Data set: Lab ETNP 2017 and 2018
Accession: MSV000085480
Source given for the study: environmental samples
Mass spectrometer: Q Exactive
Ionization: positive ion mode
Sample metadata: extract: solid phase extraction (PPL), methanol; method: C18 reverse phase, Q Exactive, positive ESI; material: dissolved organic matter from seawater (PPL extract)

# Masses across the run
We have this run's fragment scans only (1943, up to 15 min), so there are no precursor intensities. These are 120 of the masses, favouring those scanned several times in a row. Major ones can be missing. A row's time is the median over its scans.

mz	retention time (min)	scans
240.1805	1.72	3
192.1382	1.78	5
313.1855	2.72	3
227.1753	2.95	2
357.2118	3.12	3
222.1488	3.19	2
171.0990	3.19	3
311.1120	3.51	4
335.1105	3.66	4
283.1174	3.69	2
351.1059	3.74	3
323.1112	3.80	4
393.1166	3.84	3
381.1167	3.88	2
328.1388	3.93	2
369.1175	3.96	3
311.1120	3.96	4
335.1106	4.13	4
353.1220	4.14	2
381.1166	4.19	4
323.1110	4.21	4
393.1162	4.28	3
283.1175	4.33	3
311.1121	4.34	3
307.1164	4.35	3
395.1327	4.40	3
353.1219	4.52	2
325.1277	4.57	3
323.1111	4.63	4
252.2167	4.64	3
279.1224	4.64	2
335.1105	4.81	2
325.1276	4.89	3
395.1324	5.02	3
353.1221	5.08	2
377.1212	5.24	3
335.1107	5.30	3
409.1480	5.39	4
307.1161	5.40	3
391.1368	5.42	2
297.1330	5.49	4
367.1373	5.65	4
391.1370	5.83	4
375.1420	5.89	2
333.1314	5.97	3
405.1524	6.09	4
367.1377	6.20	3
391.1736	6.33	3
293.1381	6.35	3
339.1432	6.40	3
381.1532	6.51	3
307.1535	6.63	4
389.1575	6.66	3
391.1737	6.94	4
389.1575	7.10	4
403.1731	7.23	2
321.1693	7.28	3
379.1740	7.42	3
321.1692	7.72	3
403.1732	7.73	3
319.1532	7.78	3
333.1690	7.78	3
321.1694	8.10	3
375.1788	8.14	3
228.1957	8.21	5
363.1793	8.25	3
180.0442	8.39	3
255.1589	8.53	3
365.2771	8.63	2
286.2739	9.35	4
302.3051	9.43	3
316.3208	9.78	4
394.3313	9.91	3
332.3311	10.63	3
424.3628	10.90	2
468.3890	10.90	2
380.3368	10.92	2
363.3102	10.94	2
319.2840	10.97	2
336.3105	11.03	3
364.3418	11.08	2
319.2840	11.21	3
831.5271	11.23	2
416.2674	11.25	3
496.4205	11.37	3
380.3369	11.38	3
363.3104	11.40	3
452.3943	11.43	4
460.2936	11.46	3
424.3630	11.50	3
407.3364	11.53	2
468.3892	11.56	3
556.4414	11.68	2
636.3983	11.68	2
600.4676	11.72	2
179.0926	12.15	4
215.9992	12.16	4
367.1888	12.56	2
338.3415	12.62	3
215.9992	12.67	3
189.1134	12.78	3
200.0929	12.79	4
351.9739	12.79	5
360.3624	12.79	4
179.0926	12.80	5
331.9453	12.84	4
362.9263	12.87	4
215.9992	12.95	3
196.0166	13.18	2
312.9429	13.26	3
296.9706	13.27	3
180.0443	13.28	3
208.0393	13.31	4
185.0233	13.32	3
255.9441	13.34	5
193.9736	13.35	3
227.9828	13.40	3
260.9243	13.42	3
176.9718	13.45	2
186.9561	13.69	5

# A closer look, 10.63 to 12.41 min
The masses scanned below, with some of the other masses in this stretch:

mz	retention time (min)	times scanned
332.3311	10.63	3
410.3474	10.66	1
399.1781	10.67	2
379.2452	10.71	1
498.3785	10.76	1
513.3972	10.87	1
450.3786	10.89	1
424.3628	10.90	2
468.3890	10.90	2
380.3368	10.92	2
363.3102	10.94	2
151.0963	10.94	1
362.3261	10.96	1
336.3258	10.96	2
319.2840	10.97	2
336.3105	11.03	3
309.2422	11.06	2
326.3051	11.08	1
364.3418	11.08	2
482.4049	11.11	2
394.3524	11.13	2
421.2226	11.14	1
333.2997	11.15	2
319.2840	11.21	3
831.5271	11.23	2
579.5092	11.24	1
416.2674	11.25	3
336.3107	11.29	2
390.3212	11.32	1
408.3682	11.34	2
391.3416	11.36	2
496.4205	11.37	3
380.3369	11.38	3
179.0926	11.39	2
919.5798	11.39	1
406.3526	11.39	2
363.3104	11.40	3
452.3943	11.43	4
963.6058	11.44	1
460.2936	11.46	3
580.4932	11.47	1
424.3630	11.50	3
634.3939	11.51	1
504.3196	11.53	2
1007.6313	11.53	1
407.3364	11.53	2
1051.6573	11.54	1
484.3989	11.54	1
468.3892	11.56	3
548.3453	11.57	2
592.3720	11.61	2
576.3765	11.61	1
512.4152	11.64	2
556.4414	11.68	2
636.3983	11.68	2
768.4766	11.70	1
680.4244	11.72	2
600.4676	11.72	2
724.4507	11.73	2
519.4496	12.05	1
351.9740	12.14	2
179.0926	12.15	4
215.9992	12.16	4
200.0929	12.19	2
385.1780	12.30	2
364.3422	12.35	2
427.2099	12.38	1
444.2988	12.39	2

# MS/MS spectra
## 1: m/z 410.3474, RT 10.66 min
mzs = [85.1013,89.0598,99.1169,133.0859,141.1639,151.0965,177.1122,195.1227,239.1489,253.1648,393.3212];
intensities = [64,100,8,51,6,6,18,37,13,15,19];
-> Ion C21H48NO6+, likely [M+NH4]+ of C21H44O6; structure open. Estimated probability 0.99.
Peaks: 85.1013 = C6H13+ | 99.1169 = C7H15+ | 141.1639 = C10H21+ | 151.0965 = C6H15O4+ | 195.1227 = C8H19O5+ | 239.1489 = C10H23O6+ (loss of C11H25N) | 253.1648 = C11H25O6+ (loss of C10H23N) | 393.3212 = C21H45O6+ (loss of NH3)
Structure candidates for C21H44O6 [M+NH4]+, most likely first: 2-[2-[2-[2-(2-undecoxyethoxy)ethoxy]ethoxy]ethoxy]ethanol, CCCCCCCCCCCOCCOCCOCCOCCOCCO: 11% | CCCCCCCCCCOCC(C)OCCOCCOCCOCCO (in silico): 6% | CCCCCCCCCCOCCCOCCOCCOCCOCCO (in silico): 5% | not listed: 78%

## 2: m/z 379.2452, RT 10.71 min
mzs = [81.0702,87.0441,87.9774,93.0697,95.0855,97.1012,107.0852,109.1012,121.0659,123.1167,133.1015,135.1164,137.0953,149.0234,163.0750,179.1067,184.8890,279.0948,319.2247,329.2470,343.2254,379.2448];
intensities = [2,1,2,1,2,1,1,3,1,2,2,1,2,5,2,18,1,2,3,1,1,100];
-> The ion is C20H36NaO5+. Another ion of the same compound would help confirm this. Estimated probability 0.92.
Peaks: 81.0702 = C6H9+ | 87.0441 = C4H7O2+ | 93.0697 = C7H9+ | 95.0855 = C7H11+ | 97.1012 = C7H13+ | 107.0852 = C8H11+ | 109.1012 = C8H13+ | 123.1167 = C9H15+ | 133.1015 = C10H13+ | 135.1164 = C10H15+ | 137.0953 = C9H13O+ | 163.0750 = C10H11O2+ | 179.1067 = C11H15O2+ | 319.2247 = C18H32NaO3+ (loss of C2H4O2) | 379.2448 = C20H36NaO5+ precursor

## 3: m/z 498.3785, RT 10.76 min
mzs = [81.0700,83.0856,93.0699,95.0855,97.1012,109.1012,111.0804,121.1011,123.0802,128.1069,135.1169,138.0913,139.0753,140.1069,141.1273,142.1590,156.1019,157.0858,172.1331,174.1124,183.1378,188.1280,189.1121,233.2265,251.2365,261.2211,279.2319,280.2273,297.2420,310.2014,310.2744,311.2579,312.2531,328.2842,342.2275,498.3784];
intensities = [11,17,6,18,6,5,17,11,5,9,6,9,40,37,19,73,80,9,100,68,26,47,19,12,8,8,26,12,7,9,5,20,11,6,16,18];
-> The ion is C28H52NO6+. Estimated probability 0.98.
Peaks: 81.0700 = C6H9+ | 83.0856 = C6H11+ | 93.0699 = C7H9+ | 95.0855 = C7H11+ | 97.1012 = C7H13+ | 109.1012 = C8H13+ | 111.0804 = C7H11O+ | 121.1011 = C9H13+ | 123.0802 = C8H11O+ | 128.1069 = C7H14NO+ | 135.1169 = C10H15+ | 138.0913 = C8H12NO+ | 139.0753 = C8H11O2+ | 140.1069 = C8H14NO+ | 141.1273 = C9H17O+ | 142.1590 = C9H20N+ | 156.1019 = C8H14NO2+ | 157.0858 = C8H13O3+ | 172.1331 = C9H18NO2+ | 174.1124 = C8H16NO3+ | 183.1378 = C11H19O2+ | 188.1280 = C9H18NO3+ | 189.1121 = C9H17O4+ | 233.2265 = C17H29+ | 251.2365 = C17H31O+ | 261.2211 = C18H29O+ | 279.2319 = C18H31O2+ | 280.2273 = C17H30NO2+ | 297.2420 = C18H33O3+ | 310.2014 = C17H28NO4+ (loss of C11H24O2) | 310.2744 = C19H36NO2+ (loss of C9H16O4) | 311.2579 = C19H35O3+ (loss of C9H17NO3) | 312.2531 = C18H34NO3+ (loss of C10H18O3) | 328.2842 = C19H38NO3+ (loss of C9H14O3) | 342.2275 = C18H32NO5+ (loss of C10H20O) | 498.3784 = C28H52NO6+ precursor

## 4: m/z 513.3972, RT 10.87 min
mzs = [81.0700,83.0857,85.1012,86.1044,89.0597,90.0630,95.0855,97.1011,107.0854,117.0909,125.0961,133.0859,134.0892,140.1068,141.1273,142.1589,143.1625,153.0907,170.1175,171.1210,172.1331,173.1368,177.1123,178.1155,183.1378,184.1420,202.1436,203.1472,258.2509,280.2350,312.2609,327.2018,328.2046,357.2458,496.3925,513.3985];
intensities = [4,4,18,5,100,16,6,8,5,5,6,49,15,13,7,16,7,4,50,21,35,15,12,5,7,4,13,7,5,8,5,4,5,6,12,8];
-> Ion C29H54NO6+, likely [M+H]+ of C29H53NO6; structure open. The selected precursor is its M+1 isotope peak. Estimated probability 0.74.

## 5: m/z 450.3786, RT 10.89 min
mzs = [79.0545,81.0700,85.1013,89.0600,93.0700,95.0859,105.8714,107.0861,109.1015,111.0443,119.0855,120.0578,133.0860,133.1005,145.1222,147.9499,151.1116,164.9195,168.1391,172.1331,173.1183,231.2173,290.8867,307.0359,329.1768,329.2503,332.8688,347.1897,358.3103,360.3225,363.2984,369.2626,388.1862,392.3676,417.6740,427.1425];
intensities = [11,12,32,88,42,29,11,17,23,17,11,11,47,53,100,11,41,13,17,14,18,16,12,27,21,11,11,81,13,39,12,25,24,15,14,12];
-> The ion is C24H52NO6+. Another ion of the same compound would help confirm this. Estimated probability 0.95.
Peaks: 79.0545 = C6H7+ | 81.0700 = C6H9+ | 85.1013 = C6H13+ | 93.0700 = C7H9+ | 95.0859 = C7H11+ | 107.0861 = C8H11+ | 109.1015 = C8H13+ | 111.0443 = C6H7O2+ | 119.0855 = C9H11+ | 120.0578 = C8H8O+• | 133.1005 = C10H13+ | 145.1222 = C8H17O2+ | 151.1116 = C10H15O+ | 168.1391 = C10H18NO+ | 172.1331 = C9H18NO2+

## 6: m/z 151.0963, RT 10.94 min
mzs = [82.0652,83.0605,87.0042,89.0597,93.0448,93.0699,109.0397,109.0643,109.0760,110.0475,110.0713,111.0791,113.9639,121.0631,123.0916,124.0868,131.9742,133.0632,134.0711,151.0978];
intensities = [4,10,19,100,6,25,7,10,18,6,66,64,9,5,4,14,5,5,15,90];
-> Ion formula probably C6H15O4+. This spectrum alone may not be enough to confirm it.

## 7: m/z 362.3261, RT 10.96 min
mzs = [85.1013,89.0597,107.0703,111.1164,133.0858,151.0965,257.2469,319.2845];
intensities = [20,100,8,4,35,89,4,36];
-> The ion is C20H44NO4+. Estimated probability 0.98. Likely class: Organooxygen compounds.
Peaks: 85.1013 = C6H13+ | 107.0703 = C4H11O3+ | 111.1164 = C8H15+ | 151.0965 = C6H15O4+ | 257.2469 = C16H33O2+ (loss of C4H11NO2) | 319.2845 = C18H39O4+ (loss of C2H5N)

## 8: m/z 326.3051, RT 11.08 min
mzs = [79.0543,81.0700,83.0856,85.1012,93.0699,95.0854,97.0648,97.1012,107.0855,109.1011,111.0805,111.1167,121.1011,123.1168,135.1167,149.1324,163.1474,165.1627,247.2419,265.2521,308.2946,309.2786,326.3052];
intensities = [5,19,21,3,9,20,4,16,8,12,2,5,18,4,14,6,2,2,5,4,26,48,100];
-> A weak lead: NAE 18:1, C20H39NO2, [M+H]+. Estimated probability 0.53.
Peaks: 79.0543 = C6H7+ | 81.0700 = C6H9+ | 83.0856 = C6H11+ | 85.1012 = C6H13+ | 93.0699 = C7H9+ | 95.0854 = C7H11+ | 97.0648 = C6H9O+ | 97.1012 = C7H13+ | 107.0855 = C8H11+ | 109.1011 = C8H13+ | 111.0805 = C7H11O+ | 111.1167 = C8H15+ | 121.1011 = C9H13+ | 123.1168 = C9H15+ | 135.1167 = C10H15+ | 149.1324 = C11H17+ | 163.1474 = C12H19+ | 165.1627 = C12H21+ (loss of C8H19NO2) | 247.2419 = C18H31+ | 265.2521 = C18H33O+ (loss of C2H7NO) | 308.2946 = C20H38NO+ (loss of H2O) | 309.2786 = C20H37O2+ (loss of NH3) | 326.3052 = C20H40NO2+ precursor

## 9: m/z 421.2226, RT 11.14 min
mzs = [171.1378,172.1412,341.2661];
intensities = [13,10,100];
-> Ion formula probably C18H38NaO7S+. Estimated probability 0.69.
Peaks: 171.1378 = C10H19O2+ | 341.2661 = C18H38NaO4+ (loss of SO3)
Structure candidates for C18H38O7S [M+Na]+, most likely first: 2-[2-(2-dodecoxyethoxy)ethoxy]ethyl hydrogen sulfate, CCCCCCCCCCCCOCCOCCOCCOS(=O)(=O)O: 44% | not listed: 56%

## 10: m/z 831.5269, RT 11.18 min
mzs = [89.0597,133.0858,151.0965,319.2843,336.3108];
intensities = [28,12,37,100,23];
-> Fragments with one fitting formula: 151.0965 C6H15O4+, 133.0858 C6H13O3+, 89.0597 C4H9O2+. No formula scored well. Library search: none.

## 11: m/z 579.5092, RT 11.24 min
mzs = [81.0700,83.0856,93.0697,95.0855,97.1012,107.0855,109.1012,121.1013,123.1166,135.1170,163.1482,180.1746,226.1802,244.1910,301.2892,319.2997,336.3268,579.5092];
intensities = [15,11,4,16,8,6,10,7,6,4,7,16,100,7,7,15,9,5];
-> Ion formula probably C35H67N2O4+. Another ion of the same compound would help confirm this. Estimated probability 0.85.
Peaks: 81.0700 = C6H9+ | 83.0856 = C6H11+ | 93.0697 = C7H9+ | 95.0855 = C7H11+ | 97.1012 = C7H13+ | 107.0855 = C8H11+ | 109.1012 = C8H13+ | 121.1013 = C9H13+ | 123.1166 = C9H15+ | 135.1170 = C10H15+ | 163.1482 = C12H19+ | 180.1746 = C12H22N+ | 226.1802 = C13H24NO2+ | 244.1910 = C13H26NO3+ | 301.2892 = C22H37+ | 319.2997 = C22H39O+ | 336.3268 = C22H42NO+ | 579.5092 = C35H67N2O4+ precursor

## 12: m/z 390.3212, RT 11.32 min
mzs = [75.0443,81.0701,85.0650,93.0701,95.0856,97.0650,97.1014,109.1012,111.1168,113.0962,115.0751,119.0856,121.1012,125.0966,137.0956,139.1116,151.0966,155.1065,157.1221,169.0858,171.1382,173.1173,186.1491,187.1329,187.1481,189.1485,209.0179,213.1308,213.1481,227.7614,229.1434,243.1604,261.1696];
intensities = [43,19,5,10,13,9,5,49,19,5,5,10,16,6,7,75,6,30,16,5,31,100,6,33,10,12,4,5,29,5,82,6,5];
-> Ion formula probably C21H44NO5+. Estimated probability 0.67.
Peaks: 75.0443 = C3H7O2+ | 81.0701 = C6H9+ | 85.0650 = C5H9O+ | 93.0701 = C7H9+ | 95.0856 = C7H11+ | 97.0650 = C6H9O+ | 97.1014 = C7H13+ | 109.1012 = C8H13+ | 111.1168 = C8H15+ | 113.0962 = C7H13O+ | 115.0751 = C6H11O2+ | 119.0856 = C9H11+ | 121.1012 = C9H13+ | 125.0966 = C8H13O+ | 137.0956 = C9H13O+ | 139.1116 = C9H15O+ | 151.0966 = C6H15O4+ | 155.1065 = C9H15O2+ | 157.1221 = C9H17O2+ | 169.0858 = C9H13O3+ | 171.1382 = C10H19O2+ | 173.1173 = C9H17O3+ | 186.1491 = C10H20NO2+ | 187.1329 = C10H19O3+ | 187.1481 = C14H19+ | 189.1485 = C10H21O3+ | 213.1481 = C12H21O3+ | 261.1696 = C13H25O5+ (loss of C8H19N)

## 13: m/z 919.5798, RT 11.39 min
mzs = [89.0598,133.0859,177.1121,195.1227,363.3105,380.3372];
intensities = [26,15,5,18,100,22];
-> Fragments with one fitting formula: 133.0859 C6H13O3+, 89.0598 C4H9O2+. No formula scored well. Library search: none.

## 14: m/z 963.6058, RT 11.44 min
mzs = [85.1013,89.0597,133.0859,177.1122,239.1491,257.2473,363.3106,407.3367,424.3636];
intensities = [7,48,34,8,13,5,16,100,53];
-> Fragments with one fitting formula: 133.0859 C6H13O3+, 89.0597 C4H9O2+, 85.1013 C6H13+. No formula scored well. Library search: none.

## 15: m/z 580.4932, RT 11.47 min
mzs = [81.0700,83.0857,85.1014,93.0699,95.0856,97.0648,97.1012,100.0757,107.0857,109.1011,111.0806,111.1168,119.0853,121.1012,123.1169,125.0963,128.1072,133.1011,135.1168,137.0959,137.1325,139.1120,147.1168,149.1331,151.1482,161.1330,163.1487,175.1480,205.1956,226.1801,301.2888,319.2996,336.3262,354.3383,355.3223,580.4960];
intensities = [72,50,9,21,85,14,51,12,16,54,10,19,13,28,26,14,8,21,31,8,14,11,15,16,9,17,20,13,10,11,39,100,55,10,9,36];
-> Ion formula probably C35H66NO5+. Estimated probability 0.82.
Peaks: 81.0700 = C6H9+ | 83.0857 = C6H11+ | 85.1014 = C6H13+ | 93.0699 = C7H9+ | 95.0856 = C7H11+ | 97.0648 = C6H9O+ | 97.1012 = C7H13+ | 100.0757 = C5H10NO+ | 107.0857 = C8H11+ | 109.1011 = C8H13+ | 111.0806 = C7H11O+ | 111.1168 = C8H15+ | 119.0853 = C9H11+ | 121.1012 = C9H13+ | 123.1169 = C9H15+ | 125.0963 = C8H13O+ | 128.1072 = C7H14NO+ | 133.1011 = C10H13+ | 135.1168 = C10H15+ | 137.0959 = C9H13O+ | 137.1325 = C10H17+ | 139.1120 = C9H15O+ | 147.1168 = C11H15+ | 149.1331 = C11H17+ | 151.1482 = C11H19+ | 161.1330 = C12H17+ | 163.1487 = C12H19+ | 175.1480 = C13H19+ | 205.1956 = C15H25+ | 226.1801 = C13H24NO2+ | 301.2888 = C22H37+ | 319.2996 = C22H39O+ | 336.3262 = C22H42NO+ | 580.4960 = C35H66NO5+ precursor

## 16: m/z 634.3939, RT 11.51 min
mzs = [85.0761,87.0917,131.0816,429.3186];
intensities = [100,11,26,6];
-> Fragments with one fitting formula: 131.0816 C5H11N2O2+, 87.0917 C4H11N2+, 85.0761 C4H9N2+. No formula scored well. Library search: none.

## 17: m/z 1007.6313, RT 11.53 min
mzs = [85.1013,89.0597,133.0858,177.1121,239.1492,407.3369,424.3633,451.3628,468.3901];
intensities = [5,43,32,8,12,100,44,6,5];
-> Fragments with one fitting formula: 133.0858 C6H13O3+, 89.0597 C4H9O2+. No formula scored well. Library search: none.

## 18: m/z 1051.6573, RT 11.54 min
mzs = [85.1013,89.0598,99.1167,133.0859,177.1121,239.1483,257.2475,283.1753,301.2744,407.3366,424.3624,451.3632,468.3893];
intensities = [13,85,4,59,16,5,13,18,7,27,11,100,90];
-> Fragments with one fitting formula: 133.0859 C6H13O3+, 89.0598 C4H9O2+, 85.1013 C6H13+. No formula scored well. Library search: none.

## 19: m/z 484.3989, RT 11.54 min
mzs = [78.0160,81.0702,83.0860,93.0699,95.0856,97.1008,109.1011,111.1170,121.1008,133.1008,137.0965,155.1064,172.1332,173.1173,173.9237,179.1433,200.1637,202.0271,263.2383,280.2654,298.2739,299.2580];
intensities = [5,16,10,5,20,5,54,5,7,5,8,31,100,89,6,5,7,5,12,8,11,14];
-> Ion C28H54NO5+, likely [M+H]+ of C28H53NO5; structure open. Estimated probability 0.71.
Peaks: 81.0702 = C6H9+ | 83.0860 = C6H11+ | 93.0699 = C7H9+ | 95.0856 = C7H11+ | 97.1008 = C7H13+ | 109.1011 = C8H13+ | 111.1170 = C8H15+ | 121.1008 = C9H13+ | 133.1008 = C10H13+ | 137.0965 = C9H13O+ | 155.1064 = C9H15O2+ | 172.1332 = C9H18NO2+ | 173.1173 = C9H17O3+ | 179.1433 = C12H19O+ | 200.1637 = C11H22NO2+ | 298.2739 = C18H36NO2+ (loss of C10H18O3) | 299.2580 = C18H35O3+ (loss of C10H19NO2)

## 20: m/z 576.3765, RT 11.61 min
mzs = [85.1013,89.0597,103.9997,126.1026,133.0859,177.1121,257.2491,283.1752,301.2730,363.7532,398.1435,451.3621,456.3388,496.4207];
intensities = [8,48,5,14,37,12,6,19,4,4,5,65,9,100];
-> Precursor loses SO3 to 496.4207. Fragments with one fitting formula: 133.0859 C6H13O3+, 126.1026 C6H12N3+, 89.0597 C4H9O2+, 85.1013 C6H13+. No formula scored well. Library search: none.

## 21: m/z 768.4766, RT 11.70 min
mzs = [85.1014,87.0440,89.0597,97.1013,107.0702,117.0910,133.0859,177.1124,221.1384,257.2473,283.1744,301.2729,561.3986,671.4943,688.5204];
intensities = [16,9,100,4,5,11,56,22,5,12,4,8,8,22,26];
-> Tentatively CCCCCCCCCCCCOCCOCCOCCOCCOCCOCCOCCOCCOCCOCCOCCOS(=O)(=O)O or a related isomer (C34H70O15S, [M+NH4]+). Estimated probability 0.51.
Peaks: 85.1014 = C6H13+ | 87.0440 = C4H7O2+ | 89.0597 = C4H9O2+ | 97.1013 = C7H13+ | 107.0702 = C4H11O3+ | 117.0910 = C6H13O2+ | 133.0859 = C6H13O3+ | 177.1124 = C8H17O4+ | 221.1384 = C10H21O5+ | 257.2473 = C16H33O2+ | 283.1744 = C12H27O7+ | 301.2729 = C18H37O3+ | 671.4943 = C34H71O12+ (loss of H3NO3S)
Structure candidates for C34H70O15S [M+NH4]+, most likely first: CCCCCCCCCCCCOCCOCCOCCOCCOCCOCCOCCOCCOCCOCCOCCOS(=O)(=O)O: 29% | not listed: 71%

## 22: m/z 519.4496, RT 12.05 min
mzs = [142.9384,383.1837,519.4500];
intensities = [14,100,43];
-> Likely siloxane background ion. A better scan would help confirm this. Estimated probability 0.93.

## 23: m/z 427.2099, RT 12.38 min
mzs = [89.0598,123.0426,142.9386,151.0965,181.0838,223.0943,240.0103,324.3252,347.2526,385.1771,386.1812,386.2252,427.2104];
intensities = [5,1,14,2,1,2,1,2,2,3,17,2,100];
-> Precursor loses SO3 to 347.2526. Fragments with one fitting formula: 151.0965 C6H15O4+, 89.0598 C4H9O2+. No formula scored well. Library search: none.

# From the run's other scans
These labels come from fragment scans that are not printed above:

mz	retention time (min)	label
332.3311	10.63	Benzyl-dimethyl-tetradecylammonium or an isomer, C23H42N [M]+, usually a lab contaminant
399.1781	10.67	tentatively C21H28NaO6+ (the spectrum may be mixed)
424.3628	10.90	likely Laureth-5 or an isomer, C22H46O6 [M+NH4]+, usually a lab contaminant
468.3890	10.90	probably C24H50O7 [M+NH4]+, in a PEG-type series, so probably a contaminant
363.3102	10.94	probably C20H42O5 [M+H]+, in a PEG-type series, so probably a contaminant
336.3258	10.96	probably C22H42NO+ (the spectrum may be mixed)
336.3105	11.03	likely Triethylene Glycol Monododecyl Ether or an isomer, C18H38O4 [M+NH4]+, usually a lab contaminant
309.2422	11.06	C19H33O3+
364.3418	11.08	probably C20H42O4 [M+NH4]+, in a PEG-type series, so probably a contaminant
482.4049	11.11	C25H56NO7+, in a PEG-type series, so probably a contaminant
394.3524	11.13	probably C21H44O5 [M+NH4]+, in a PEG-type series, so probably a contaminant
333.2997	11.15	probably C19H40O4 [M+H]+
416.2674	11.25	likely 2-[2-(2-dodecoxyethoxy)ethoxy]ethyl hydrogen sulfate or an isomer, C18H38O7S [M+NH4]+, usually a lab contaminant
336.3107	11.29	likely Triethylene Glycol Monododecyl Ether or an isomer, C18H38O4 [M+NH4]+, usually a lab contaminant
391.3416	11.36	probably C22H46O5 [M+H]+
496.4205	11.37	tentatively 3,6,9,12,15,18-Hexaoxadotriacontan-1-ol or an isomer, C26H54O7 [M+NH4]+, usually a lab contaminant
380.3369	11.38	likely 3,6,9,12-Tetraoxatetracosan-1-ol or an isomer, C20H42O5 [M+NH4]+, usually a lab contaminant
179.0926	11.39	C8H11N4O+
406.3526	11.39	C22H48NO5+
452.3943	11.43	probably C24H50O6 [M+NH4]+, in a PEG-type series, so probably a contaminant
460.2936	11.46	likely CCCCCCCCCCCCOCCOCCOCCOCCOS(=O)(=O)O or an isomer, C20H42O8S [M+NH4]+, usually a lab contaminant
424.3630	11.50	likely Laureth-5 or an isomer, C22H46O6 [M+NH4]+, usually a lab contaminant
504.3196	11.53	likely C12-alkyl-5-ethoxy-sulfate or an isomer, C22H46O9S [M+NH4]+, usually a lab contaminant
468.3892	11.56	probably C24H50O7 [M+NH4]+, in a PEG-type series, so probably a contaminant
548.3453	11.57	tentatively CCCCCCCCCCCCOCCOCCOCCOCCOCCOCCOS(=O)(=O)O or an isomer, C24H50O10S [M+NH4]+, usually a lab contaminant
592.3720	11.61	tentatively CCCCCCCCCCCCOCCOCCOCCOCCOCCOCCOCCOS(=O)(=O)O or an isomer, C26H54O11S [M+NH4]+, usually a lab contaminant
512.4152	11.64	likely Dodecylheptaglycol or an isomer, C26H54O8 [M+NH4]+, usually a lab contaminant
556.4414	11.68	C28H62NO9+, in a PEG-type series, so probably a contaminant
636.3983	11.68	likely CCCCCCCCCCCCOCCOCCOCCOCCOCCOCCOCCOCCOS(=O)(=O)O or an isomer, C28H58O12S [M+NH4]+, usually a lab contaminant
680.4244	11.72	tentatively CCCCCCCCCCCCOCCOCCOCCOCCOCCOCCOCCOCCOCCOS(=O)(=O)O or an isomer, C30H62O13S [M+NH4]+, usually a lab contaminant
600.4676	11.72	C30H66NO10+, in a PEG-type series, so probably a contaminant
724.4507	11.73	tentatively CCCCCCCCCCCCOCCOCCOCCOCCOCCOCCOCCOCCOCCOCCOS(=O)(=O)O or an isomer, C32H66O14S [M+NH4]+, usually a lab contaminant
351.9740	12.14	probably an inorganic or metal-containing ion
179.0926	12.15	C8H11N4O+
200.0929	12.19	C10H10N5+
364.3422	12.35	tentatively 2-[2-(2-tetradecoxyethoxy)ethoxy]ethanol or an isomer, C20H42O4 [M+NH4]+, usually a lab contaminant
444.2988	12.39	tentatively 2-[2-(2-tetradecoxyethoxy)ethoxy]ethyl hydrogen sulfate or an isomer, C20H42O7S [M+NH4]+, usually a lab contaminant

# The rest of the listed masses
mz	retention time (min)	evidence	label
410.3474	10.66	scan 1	probably C21H44O6 [M+NH4]+
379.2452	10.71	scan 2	probably C20H36NaO5+
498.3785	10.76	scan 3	C28H52NO6+
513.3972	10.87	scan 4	perhaps an isotope peak of C29H54NO6+
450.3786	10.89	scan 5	probably C24H52NO6+
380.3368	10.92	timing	probably [M+NH4]+ of the molecule that gives 363.3102 (C20H42O5), in a PEG-type series, so probably a contaminant
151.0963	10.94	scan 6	tentatively C6H15O4+
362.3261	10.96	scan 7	C20H44NO4+
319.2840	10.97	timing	probably [M+H]+ of the molecule that gives 336.3105 (likely Triethylene Glycol Monododecyl Ether or an isomer), usually a lab contaminant
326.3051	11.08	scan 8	tentatively NAE 18:1, C20H39NO2 [M+H]+
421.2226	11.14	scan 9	tentatively C18H38NaO7S+
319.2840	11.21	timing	probably [M+H]+ of the molecule that gives 336.3107 (likely Triethylene Glycol Monododecyl Ether or an isomer), usually a lab contaminant
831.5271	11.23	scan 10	no label
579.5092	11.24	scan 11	tentatively C35H67N2O4+
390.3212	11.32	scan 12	tentatively C21H44NO5+
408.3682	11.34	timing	probably [M+NH4]+ of the molecule that gives 391.3416 (C22H46O5)
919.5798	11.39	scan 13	no label
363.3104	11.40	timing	probably [M+H]+ of the molecule that gives 380.3369 (likely 3,6,9,12-Tetraoxatetracosan-1-ol or an isomer), usually a lab contaminant
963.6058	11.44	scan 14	no label
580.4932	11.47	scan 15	tentatively C35H66NO5+
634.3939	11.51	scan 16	no label
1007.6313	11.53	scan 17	no label
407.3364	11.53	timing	probably [M+H]+ of the molecule that gives 424.3630 (likely Laureth-5 or an isomer), usually a lab contaminant
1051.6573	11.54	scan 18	no label
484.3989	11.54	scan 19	probably C28H53NO5 [M+H]+
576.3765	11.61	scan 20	no label
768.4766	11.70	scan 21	tentatively CCCCCCCCCCCCOCCOCCOCCOCCOCCOCCOCCOCCOCCOCCOCCOS(=O)(=O)O or an isomer, C34H70O15S [M+NH4]+, usually a lab contaminant
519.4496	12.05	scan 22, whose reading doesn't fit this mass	no label
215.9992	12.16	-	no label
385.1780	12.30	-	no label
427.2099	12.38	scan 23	no label

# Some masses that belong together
- At 10.94 min, 2 masses probably come from one molecule, C20H42O5, in a PEG-type series, so probably a contaminant: 363.3102 [M+H]+ and 380.3368 [M+NH4]+.
- At 11.03 min, 2 masses probably come from one molecule, likely Triethylene Glycol Monododecyl Ether or an isomer (C18H38O4), usually a lab contaminant: 336.3105 [M+NH4]+ and 319.2840 [M+H]+.
- At 11.29 min, 2 masses probably come from one molecule, likely Triethylene Glycol Monododecyl Ether or an isomer (C18H38O4), usually a lab contaminant: 336.3107 [M+NH4]+ and 319.2840 [M+H]+.
- At 11.36 min, 2 masses probably come from one molecule, C22H46O5: 391.3416 [M+H]+ and 408.3682 [M+NH4]+.
- At 11.38 min, 2 masses probably come from one molecule, likely 3,6,9,12-Tetraoxatetracosan-1-ol or an isomer (C20H42O5), usually a lab contaminant: 380.3369 [M+NH4]+ and 363.3104 [M+H]+.
- At 11.50 min, 2 masses probably come from one molecule, likely Laureth-5 or an isomer (C22H46O6), usually a lab contaminant: 424.3630 [M+NH4]+ and 407.3364 [M+H]+.